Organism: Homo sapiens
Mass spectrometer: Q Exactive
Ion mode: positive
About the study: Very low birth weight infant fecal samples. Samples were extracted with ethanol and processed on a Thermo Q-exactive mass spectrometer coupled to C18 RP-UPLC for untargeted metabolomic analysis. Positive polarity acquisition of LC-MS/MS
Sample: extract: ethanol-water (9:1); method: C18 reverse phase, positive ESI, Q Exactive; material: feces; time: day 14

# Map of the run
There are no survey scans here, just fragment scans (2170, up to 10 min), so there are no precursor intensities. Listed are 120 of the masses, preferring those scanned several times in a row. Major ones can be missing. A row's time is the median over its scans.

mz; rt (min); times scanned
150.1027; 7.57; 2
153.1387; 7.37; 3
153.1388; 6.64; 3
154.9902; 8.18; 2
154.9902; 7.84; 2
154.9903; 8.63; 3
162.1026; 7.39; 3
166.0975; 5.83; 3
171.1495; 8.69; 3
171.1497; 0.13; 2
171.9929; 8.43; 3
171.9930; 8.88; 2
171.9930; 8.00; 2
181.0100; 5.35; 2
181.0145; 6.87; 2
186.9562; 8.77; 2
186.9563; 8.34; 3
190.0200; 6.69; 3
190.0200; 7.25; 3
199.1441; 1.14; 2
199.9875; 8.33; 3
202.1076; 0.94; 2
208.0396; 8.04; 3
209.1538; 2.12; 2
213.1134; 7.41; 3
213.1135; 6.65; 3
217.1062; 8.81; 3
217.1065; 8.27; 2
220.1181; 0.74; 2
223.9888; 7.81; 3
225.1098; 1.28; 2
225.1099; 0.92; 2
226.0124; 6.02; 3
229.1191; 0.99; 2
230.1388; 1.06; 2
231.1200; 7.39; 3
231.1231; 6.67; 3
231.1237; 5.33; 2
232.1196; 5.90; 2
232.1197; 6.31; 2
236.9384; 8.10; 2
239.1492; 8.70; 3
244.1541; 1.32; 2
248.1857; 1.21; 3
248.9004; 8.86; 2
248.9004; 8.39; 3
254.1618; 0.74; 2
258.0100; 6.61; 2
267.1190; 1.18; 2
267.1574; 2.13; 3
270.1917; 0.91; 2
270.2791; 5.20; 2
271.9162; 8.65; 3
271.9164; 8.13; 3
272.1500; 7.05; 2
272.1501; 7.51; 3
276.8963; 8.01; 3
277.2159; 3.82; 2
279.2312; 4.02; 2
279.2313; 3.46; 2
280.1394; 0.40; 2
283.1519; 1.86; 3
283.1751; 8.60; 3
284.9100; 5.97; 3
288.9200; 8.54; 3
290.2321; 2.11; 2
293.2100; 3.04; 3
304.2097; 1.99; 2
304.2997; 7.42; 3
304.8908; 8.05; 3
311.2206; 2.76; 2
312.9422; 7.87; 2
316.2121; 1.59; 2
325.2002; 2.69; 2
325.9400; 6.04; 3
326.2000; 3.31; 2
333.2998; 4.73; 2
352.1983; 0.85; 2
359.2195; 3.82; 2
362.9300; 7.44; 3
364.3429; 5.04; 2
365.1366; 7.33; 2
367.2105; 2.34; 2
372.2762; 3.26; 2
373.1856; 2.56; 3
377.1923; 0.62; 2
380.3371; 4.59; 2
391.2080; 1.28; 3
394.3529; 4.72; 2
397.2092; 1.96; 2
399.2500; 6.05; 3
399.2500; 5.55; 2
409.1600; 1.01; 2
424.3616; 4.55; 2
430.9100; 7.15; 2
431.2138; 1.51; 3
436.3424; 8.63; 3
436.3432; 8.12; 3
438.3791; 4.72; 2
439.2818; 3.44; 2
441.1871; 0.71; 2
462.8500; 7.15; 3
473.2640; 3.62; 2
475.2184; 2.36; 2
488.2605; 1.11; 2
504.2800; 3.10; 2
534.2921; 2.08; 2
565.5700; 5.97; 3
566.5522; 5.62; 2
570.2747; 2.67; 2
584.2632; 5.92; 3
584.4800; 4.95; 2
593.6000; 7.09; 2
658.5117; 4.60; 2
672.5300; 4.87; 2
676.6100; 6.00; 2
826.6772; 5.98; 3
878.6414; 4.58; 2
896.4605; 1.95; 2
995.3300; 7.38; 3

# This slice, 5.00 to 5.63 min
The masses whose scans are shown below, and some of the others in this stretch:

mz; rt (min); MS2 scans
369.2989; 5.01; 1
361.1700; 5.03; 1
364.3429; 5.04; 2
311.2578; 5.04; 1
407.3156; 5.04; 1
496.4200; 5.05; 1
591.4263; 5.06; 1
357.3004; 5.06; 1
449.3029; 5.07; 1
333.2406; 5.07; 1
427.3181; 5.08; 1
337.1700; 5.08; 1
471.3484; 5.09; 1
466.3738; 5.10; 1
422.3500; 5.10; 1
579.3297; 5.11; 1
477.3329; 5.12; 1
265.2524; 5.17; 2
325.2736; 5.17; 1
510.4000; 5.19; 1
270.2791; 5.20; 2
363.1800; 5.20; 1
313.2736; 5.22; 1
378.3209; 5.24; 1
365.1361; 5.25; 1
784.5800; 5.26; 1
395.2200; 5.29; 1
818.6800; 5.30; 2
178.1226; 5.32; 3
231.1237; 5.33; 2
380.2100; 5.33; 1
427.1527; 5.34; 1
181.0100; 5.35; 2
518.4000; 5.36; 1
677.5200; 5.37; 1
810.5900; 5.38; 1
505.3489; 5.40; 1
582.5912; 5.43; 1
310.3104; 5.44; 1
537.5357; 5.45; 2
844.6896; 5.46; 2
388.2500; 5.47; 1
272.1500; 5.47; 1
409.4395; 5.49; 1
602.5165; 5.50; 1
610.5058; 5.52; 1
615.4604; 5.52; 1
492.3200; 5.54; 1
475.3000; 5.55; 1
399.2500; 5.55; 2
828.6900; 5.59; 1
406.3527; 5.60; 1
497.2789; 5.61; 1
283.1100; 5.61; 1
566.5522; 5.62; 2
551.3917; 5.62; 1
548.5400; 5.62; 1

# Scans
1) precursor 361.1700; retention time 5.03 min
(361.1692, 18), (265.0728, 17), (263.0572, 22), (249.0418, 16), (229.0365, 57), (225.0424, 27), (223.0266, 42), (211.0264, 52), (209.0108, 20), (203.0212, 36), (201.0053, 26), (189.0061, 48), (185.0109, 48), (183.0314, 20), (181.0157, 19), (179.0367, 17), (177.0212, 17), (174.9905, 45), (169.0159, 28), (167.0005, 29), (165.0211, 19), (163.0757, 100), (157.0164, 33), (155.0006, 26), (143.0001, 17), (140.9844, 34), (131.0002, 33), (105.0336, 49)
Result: Likely metal adduct ion.

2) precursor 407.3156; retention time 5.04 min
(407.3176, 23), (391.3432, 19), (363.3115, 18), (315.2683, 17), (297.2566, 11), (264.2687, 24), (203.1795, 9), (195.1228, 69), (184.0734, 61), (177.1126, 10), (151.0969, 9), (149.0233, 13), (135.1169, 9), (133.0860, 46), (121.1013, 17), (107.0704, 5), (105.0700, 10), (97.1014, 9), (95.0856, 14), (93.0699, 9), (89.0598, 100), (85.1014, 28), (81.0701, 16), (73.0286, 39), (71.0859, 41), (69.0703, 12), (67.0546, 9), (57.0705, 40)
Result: Low-mass fragments fit 135.1169 C10H15+, 121.1013 C9H13+, 107.0704 C4H11O3+, 105.0700 C8H9+, 97.1014 C7H13+, 95.0856 C7H11+, 93.0699 C7H9+, 89.0598 C4H9O2+, 85.1014 C6H13+, 81.0701 C6H9+, 73.0286 C3H5O2+, 71.0859 C5H11+, 69.0703 C5H9+, 67.0546 C5H7+, 57.0705 C4H9+. Possible markers: 89.0598 (polyethylene glycol unit).

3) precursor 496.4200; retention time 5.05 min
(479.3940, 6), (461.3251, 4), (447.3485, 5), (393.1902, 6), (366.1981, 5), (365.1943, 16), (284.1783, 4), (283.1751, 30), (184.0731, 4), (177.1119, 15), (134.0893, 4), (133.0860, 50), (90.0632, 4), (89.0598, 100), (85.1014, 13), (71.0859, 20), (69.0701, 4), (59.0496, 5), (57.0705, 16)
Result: Tentatively 3,6,9,12,15,18-Hexaoxadotriacontan-1-ol, CCCCCCCCCCCCCCOCCOCCOCCOCCOCCOCCO or a related isomer (C26H54O7, [M+NH4]+). Class: Organooxygen compounds.
Assigned peaks:
479.3940 = C26H55O7+ (NH3 lost)
283.1751 = C12H27O7+
85.1014 = C6H13+
71.0859 = C5H11+
59.0496 = C3H7O+
57.0705 = C4H9+

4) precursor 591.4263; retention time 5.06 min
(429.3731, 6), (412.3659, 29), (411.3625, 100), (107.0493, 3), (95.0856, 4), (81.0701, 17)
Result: Tentatively CCC(CCC(C)C1CCC2C3C(=O)C=C4CC(OC5OC(CO)C(O)C(O)C5O)CCC4(C)C3CCC12C)C(C)C or a related isomer (C35H58O7, [M+H]+). Class: Steroids and steroid derivatives.
Assigned peaks:
429.3731 = C29H49O2+
411.3625 = C29H47O+
81.0701 = C6H9+

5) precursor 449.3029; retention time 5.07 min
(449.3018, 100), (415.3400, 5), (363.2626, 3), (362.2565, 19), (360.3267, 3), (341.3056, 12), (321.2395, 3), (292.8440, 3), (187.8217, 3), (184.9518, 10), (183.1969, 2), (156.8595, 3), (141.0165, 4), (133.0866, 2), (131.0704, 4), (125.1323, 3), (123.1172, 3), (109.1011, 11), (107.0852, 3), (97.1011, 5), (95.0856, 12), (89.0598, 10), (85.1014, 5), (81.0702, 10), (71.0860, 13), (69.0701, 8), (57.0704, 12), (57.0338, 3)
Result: Tentatively the lipid LPA 20:0 (C23H47O7P, [M+H-H2O]+).
Assigned peaks:
449.3018 = precursor
341.3056 = C21H41O3+
131.0704 = C6H11O3+
125.1323 = C9H17+
123.1172 = C9H15+
109.1011 = C8H13+
107.0852 = C8H11+
97.1011 = C7H13+
95.0856 = C7H11+
85.1014 = C6H13+
81.0702 = C6H9+
71.0860 = C5H11+
69.0701 = C5H9+
57.0704 = C4H9+
57.0338 = C3H5O+

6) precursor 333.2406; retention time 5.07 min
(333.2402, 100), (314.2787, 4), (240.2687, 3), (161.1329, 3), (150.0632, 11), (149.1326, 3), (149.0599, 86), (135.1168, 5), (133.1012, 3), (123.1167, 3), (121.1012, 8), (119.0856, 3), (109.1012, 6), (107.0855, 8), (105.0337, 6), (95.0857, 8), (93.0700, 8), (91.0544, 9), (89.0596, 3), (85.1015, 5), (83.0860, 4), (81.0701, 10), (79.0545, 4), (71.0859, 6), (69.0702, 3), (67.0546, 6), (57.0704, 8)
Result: Ion formula C19H34NaO3+; adduct and structure open. This ion alone may not settle the call.

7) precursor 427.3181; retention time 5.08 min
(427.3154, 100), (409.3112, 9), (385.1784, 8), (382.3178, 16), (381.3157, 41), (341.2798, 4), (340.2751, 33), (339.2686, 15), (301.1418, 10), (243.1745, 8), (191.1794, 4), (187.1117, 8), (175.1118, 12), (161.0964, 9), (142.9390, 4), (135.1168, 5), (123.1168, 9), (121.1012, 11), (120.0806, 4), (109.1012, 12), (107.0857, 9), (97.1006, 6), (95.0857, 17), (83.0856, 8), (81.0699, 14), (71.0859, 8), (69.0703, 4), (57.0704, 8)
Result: Low-mass fragments fit 135.1168 C10H15+, 123.1168 C9H15+, 121.1012 C9H13+, 120.0806 C8H10N+, 109.1012 C8H13+, 107.0857 C8H11+, 97.1006 C7H13+, 95.0857 C7H11+, 83.0856 C6H11+, 81.0699 C6H9+, 71.0859 C5H11+, 69.0703 C5H9+, 57.0704 C4H9+.

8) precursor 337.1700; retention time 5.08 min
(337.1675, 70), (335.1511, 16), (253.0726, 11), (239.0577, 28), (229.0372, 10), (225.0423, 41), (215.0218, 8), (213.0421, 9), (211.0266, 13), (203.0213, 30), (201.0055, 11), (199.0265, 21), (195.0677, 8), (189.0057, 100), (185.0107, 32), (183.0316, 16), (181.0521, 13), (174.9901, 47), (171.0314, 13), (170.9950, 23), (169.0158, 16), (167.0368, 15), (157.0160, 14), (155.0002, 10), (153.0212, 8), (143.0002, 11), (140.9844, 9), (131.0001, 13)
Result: Likely nickel adduct ion: NiC15H35O2S+.

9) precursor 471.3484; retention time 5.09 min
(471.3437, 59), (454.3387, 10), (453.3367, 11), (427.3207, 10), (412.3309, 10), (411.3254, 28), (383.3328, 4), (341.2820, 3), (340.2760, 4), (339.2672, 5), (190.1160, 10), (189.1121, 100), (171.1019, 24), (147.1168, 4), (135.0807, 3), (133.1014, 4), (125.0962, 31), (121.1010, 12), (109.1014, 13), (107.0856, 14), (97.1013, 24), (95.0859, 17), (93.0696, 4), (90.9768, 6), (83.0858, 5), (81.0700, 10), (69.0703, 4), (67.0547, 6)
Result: Neutral losses: H2O to 453.3367. Ranked ion formulas (unconfirmed): C30H47O4+, score 0.86. Assuming C30H47O4+: peaks explained: 453.3367 C30H45O3+, 427.3207 C28H43O3+, 411.3254 C28H43O2+, 339.2672 C24H35O+, 189.1121 C9H17O4+, 171.1019 C9H15O3+, 133.1014 C10H13+, 125.0962 C8H13O+, 121.1010 C9H13+, 109.1014 C8H13+, 107.0856 C8H11+, 97.1013 C7H13+, 95.0859 C7H11+, 83.0858 C6H11+, 81.0700 C6H9+, 67.0547 C5H7+.

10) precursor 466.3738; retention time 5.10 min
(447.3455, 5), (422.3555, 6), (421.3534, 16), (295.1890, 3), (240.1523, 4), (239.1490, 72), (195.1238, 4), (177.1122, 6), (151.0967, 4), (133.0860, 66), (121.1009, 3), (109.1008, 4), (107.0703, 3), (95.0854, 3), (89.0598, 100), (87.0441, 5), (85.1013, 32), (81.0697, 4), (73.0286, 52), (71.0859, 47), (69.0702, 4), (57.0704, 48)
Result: Likely formula C24H48O7 ([M+NH4]+, ion C24H52NO7+). This scan alone may not settle the call.
Structure candidates for C24H48O7 [M+NH4]+, most likely first:
CCCCCCCCCCCCCC(=O)OCCOCCOCCOCCOCCO: 31%
none of these: 69%
Assigned peaks:
421.3534 = C23H49O6+ (CH3NO lost)
239.1490 = C10H23O6+
109.1008 = C8H13+
87.0441 = C4H7O2+
85.1013 = C6H13+
73.0286 = C3H5O2+
71.0859 = C5H11+
57.0704 = C4H9+

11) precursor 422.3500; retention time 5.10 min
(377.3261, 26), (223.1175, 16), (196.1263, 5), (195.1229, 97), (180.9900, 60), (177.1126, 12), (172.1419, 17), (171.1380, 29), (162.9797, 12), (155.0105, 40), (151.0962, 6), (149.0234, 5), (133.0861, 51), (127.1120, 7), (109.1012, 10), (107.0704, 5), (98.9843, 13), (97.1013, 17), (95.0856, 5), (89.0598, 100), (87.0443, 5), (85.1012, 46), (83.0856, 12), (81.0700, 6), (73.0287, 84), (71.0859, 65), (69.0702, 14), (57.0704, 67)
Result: Likely formula C22H44O6 ([M+NH4]+, ion C22H48NO6+). Class: Carboxylic acids and derivatives.
Structure candidates for C22H44O6 [M+NH4]+, most likely first:
CCCCCCCCCCCCCOCCOCCOCCOCCOC=O (in silico): 20%
none of these: 80%
Assigned peaks:
377.3261 = C21H45O5+ (CH3NO lost)
223.1175 = C9H19O6+
195.1229 = C8H19O5+
171.1380 = C10H19O2+
151.0962 = C6H15O4+
127.1120 = C8H15O+
109.1012 = C8H13+
107.0704 = C4H11O3+
97.1013 = C7H13+
95.0856 = C7H11+
87.0443 = C4H7O2+
85.1012 = C6H13+
83.0856 = C6H11+
81.0700 = C6H9+
73.0287 = C3H5O2+
71.0859 = C5H11+
69.0702 = C5H9+
57.0704 = C4H9+

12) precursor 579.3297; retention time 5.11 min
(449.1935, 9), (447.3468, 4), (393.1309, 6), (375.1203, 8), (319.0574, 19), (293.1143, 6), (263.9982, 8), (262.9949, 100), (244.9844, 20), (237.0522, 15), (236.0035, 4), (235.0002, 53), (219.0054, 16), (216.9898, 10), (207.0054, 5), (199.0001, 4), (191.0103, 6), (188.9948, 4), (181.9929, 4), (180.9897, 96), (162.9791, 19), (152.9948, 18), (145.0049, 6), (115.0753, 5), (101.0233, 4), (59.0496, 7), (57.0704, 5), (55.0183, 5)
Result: Tentative composition C28H52O10P+.
Assigned peaks:
449.1935 = C20H34O9P+
393.1309 = C16H26O9P+
293.1143 = C12H22O6P+
262.9949 = C8H8O8P+
244.9844 = C8H6O7P+
237.0522 = C8H14O6P+
235.0002 = C7H8O7P+
219.0054 = C7H8O6P+
216.9898 = C7H6O6P+
207.0054 = C6H8O6P+
191.0103 = C6H8O5P+
180.9897 = C4H6O6P+
162.9791 = C4H4O5P+
152.9948 = C3H6O5P+
145.0049 = C5H6O3P+
115.0753 = C6H11O2+
59.0496 = C3H7O+
57.0704 = C4H9+
55.0183 = C3H3O+

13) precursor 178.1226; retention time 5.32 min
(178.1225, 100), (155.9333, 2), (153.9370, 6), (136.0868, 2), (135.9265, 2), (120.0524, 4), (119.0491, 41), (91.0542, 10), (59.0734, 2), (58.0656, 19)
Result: Ion formula C11H16NO+; adduct and structure open. This scan alone may not settle the call.
Structure candidates for C11H16NO [M]+, most likely first:
(2-formylphenyl)methyl-trimethylazanium, C[N+](C)(C)Cc1ccccc1C=O: 7%
(3-formylphenyl)methyl-trimethylazanium, C[N+](C)(C)Cc1cccc(C=O)c1: 4%
none of these: 89%
Assigned peaks:
178.1225 = precursor
119.0491 = C8H7O+ (C3H9N lost)
91.0542 = C7H7+ (C4H9NO lost)
58.0656 = C3H8N+

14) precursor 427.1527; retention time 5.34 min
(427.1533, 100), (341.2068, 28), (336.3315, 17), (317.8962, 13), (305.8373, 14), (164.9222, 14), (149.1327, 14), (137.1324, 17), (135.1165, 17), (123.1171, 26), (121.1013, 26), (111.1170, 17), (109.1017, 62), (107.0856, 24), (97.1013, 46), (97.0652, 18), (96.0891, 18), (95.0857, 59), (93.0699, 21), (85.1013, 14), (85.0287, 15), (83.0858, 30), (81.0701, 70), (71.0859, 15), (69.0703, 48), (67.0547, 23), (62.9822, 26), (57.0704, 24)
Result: Low-mass fragments fit 149.1327 C11H17+, 137.1324 C10H17+, 135.1165 C10H15+, 123.1171 C9H15+, 121.1013 C9H13+, 111.1170 C8H15+, 109.1017 C8H13+, 107.0856 C8H11+, 97.1013 C7H13+, 97.0652 C6H9O+, 95.0857 C7H11+, 93.0699 C7H9+, 85.1013 C6H13+, 85.0287 C4H5O2+, 83.0858 C6H11+, 81.0701 C6H9+, 71.0859 C5H11+, 69.0703 C5H9+, 67.0547 C5H7+, 57.0704 C4H9+. Ranked ion formulas (unconfirmed): C27H23O5+, score 0.19.

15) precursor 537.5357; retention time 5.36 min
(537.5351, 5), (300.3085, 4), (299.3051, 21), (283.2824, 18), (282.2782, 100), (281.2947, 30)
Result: Tentatively N-[2-(hexadecanoylamino)ethyl]hexadecanamide, CCCCCCCCCCCCCCCC(=O)NCCNC(=O)CCCCCCCCCCCCCCC or a related isomer (C34H68N2O2, [M+H]+). Class: Fatty Acyls.
Assigned peaks:
537.5351 = precursor
299.3051 = C18H39N2O+
282.2782 = C18H36NO+
281.2947 = C18H37N2+

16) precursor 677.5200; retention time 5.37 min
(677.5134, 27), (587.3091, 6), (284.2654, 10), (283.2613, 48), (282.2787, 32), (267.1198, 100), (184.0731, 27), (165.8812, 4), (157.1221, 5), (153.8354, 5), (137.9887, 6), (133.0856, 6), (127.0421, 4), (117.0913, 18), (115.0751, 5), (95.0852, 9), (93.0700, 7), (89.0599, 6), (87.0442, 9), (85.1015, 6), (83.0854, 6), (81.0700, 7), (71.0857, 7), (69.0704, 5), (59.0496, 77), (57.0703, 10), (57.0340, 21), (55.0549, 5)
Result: Low-mass fragments fit 117.0913 C6H13O2+, 95.0852 C7H11+, 93.0700 C7H9+, 89.0599 C4H9O2+, 87.0442 C4H7O2+, 85.1015 C6H13+, 83.0854 C6H11+, 81.0700 C6H9+, 71.0857 C5H11+, 59.0496 C3H7O+, 57.0703 C4H9+, 57.0340 C3H5O+, 55.0549 C4H7+.

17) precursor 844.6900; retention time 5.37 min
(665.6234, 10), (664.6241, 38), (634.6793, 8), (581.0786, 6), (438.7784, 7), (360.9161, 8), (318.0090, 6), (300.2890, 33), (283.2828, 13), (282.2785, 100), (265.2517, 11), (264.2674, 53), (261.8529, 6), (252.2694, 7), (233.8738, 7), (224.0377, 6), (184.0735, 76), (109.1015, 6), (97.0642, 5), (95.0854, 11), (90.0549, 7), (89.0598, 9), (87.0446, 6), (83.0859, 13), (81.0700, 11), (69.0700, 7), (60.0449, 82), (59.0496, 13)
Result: Neutral losses: C6H12O6 to 664.6241. Low-mass fragments fit 109.1015 C8H13+, 95.0854 C7H11+, 90.0549 C3H8NO2+, 89.0598 C4H9O2+, 87.0446 C4H7O2+, 83.0859 C6H11+, 81.0700 C6H9+, 69.0700 C5H9+, 60.0449 C2H6NO+, 59.0496 C3H7O+.

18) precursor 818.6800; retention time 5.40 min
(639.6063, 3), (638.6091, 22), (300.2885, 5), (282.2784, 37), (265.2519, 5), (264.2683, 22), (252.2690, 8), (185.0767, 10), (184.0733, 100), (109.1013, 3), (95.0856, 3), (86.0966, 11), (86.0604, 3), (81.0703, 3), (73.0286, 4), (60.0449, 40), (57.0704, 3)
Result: Low-mass fragments fit 86.0966 C5H12N+, 60.0449 C2H6NO+.

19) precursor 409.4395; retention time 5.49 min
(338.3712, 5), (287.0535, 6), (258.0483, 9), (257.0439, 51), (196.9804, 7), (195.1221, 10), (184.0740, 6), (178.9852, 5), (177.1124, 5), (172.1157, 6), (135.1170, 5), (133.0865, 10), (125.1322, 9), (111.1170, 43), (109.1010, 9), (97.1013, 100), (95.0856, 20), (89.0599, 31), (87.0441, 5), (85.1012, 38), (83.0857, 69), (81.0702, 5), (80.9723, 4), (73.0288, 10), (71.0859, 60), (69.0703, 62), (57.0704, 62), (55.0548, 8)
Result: Likely formula C28H56O ([M+H]+, ion C28H57O+).
Assigned peaks:
125.1322 = C9H17+
111.1170 = C8H15+
109.1010 = C8H13+
97.1013 = C7H13+
95.0856 = C7H11+
85.1012 = C6H13+
83.0857 = C6H11+
81.0702 = C6H9+
71.0859 = C5H11+
69.0703 = C5H9+
57.0704 = C4H9+
55.0548 = C4H7+

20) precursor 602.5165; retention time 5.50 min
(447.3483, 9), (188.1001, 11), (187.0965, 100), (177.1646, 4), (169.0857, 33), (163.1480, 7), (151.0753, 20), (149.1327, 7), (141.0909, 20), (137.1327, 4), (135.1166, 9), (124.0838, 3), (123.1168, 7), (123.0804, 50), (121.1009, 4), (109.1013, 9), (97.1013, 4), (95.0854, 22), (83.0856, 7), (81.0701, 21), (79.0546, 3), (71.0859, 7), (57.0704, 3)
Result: Ranked ion formulas (unconfirmed): C38H68NO4+, score 0.67. If right, neutral C38H64O4, [M+NH4]+. Assuming C38H68NO4+: assigned product ions: 447.3483 C28H47O4+, 187.0965 C9H15O4+, 169.0857 C9H13O3+, 163.1480 C12H19+, 151.0753 C9H11O2+, 149.1327 C11H17+, 141.0909 C8H13O2+, 135.1166 C10H15+, 123.1168 C9H15+, 123.0804 C8H11O+, 109.1013 C8H13+, 95.0854 C7H11+, 83.0856 C6H11+, 81.0701 C6H9+, 71.0859 C5H11+.

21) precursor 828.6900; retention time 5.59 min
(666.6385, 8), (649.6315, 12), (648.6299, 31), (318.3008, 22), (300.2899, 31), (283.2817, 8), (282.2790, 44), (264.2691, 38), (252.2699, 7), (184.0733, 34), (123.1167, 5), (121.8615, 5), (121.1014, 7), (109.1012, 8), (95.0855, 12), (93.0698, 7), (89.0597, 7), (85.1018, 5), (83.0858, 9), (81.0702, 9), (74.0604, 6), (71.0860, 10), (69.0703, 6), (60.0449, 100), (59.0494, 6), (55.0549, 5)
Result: Neutral losses: C6H12O6 to 648.6299. Low-mass fragments fit 121.1014 C9H13+, 109.1012 C8H13+, 95.0855 C7H11+, 93.0698 C7H9+, 89.0597 C4H9O2+, 83.0858 C6H11+, 81.0702 C6H9+, 74.0604 C3H8NO+, 71.0860 C5H11+, 69.0703 C5H9+, 60.0449 C2H6NO+, 59.0494 C3H7O+, 55.0549 C4H7+.

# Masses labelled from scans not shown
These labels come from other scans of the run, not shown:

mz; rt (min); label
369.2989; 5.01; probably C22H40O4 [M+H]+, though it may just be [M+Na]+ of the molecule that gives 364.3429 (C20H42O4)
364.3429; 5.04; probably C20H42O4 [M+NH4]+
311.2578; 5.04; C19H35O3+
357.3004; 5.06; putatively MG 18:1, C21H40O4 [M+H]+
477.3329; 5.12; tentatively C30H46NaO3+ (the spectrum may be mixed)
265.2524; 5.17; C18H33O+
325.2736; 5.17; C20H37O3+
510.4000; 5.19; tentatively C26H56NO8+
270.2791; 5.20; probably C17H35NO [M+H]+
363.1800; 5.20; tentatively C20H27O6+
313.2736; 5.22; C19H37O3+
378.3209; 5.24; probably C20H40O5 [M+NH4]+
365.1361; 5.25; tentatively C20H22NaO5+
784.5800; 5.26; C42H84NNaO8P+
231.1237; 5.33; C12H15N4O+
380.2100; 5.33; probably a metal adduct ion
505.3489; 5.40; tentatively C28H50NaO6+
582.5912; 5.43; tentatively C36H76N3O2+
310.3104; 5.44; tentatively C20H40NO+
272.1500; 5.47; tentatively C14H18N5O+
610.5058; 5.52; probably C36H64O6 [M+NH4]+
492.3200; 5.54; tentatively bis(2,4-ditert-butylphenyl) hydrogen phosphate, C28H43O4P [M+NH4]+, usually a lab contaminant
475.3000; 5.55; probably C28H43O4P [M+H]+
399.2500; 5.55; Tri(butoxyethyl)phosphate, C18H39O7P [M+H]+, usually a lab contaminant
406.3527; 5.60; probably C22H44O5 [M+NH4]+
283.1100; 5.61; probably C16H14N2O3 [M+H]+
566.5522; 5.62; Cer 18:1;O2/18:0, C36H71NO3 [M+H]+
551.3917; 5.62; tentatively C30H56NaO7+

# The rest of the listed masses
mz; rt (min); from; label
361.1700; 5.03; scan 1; probably a metal adduct ion
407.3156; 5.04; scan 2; not assigned
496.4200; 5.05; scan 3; tentatively 3,6,9,12,15,18-Hexaoxadotriacontan-1-ol or an isomer, C26H54O7 [M+NH4]+, usually a lab contaminant
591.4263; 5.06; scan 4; tentatively CCC(CCC(C)C1CCC2C3C(=O)C=C4CC(OC5OC(CO)C(O)C(O)C5O)CCC4(C)C3CCC12C)C(C)C or an isomer, C35H58O7 [M+H]+
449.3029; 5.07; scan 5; tentatively LPA 20:0, C23H47O7P [M+H-H2O]+
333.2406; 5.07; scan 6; probably C19H34NaO3+
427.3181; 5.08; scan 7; not assigned
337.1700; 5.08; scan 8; probably a nickel adduct ion
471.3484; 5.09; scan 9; not assigned
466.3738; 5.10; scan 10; probably C24H48O7 [M+NH4]+
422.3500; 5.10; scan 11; probably C22H44O6 [M+NH4]+
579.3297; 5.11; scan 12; tentatively C28H52O10P+
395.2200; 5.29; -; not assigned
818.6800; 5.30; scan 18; not assigned
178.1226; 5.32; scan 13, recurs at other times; probably C11H16NO+ (perhaps background, or a peak's tail)
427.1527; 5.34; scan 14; not assigned
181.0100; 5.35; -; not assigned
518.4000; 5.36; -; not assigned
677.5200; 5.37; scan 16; not assigned
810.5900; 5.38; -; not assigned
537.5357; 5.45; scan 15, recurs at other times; tentatively N-[2-(hexadecanoylamino)ethyl]hexadecanamide or an isomer, C34H68N2O2 [M+H]+, usually a lab contaminant (perhaps background, or a peak's tail)
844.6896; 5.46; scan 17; not assigned
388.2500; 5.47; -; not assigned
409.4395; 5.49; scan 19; probably C28H56O [M+H]+
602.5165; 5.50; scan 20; not assigned
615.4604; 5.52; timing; probably [M+Na]+ of the molecule that gives 610.5058 (C36H64O6)
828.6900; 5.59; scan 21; not assigned
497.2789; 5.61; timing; probably [M+Na]+ of the molecule that gives 492.3200 (C28H43O4P), usually a lab contaminant
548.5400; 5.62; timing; probably [M+H-H2O]+ of the molecule that gives 566.5522 (Cer 18:1;O2/18:0)

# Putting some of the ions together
- At 5.52 min, 2 masses probably come from one molecule, C36H64O6: 610.5058 [M+NH4]+ and 615.4604 [M+Na]+.
- At 5.54 min, 2 masses probably come from one molecule, tentatively bis(2,4-ditert-butylphenyl) hydrogen phosphate (C28H43O4P), usually a lab contaminant: 492.3200 [M+NH4]+ and 497.2789 [M+Na]+.
- At 5.62 min, 2 masses probably come from one molecule, Cer 18:1;O2/18:0 (C36H71NO3): 566.5522 [M+H]+ and 548.5400 [M+H-H2O]+.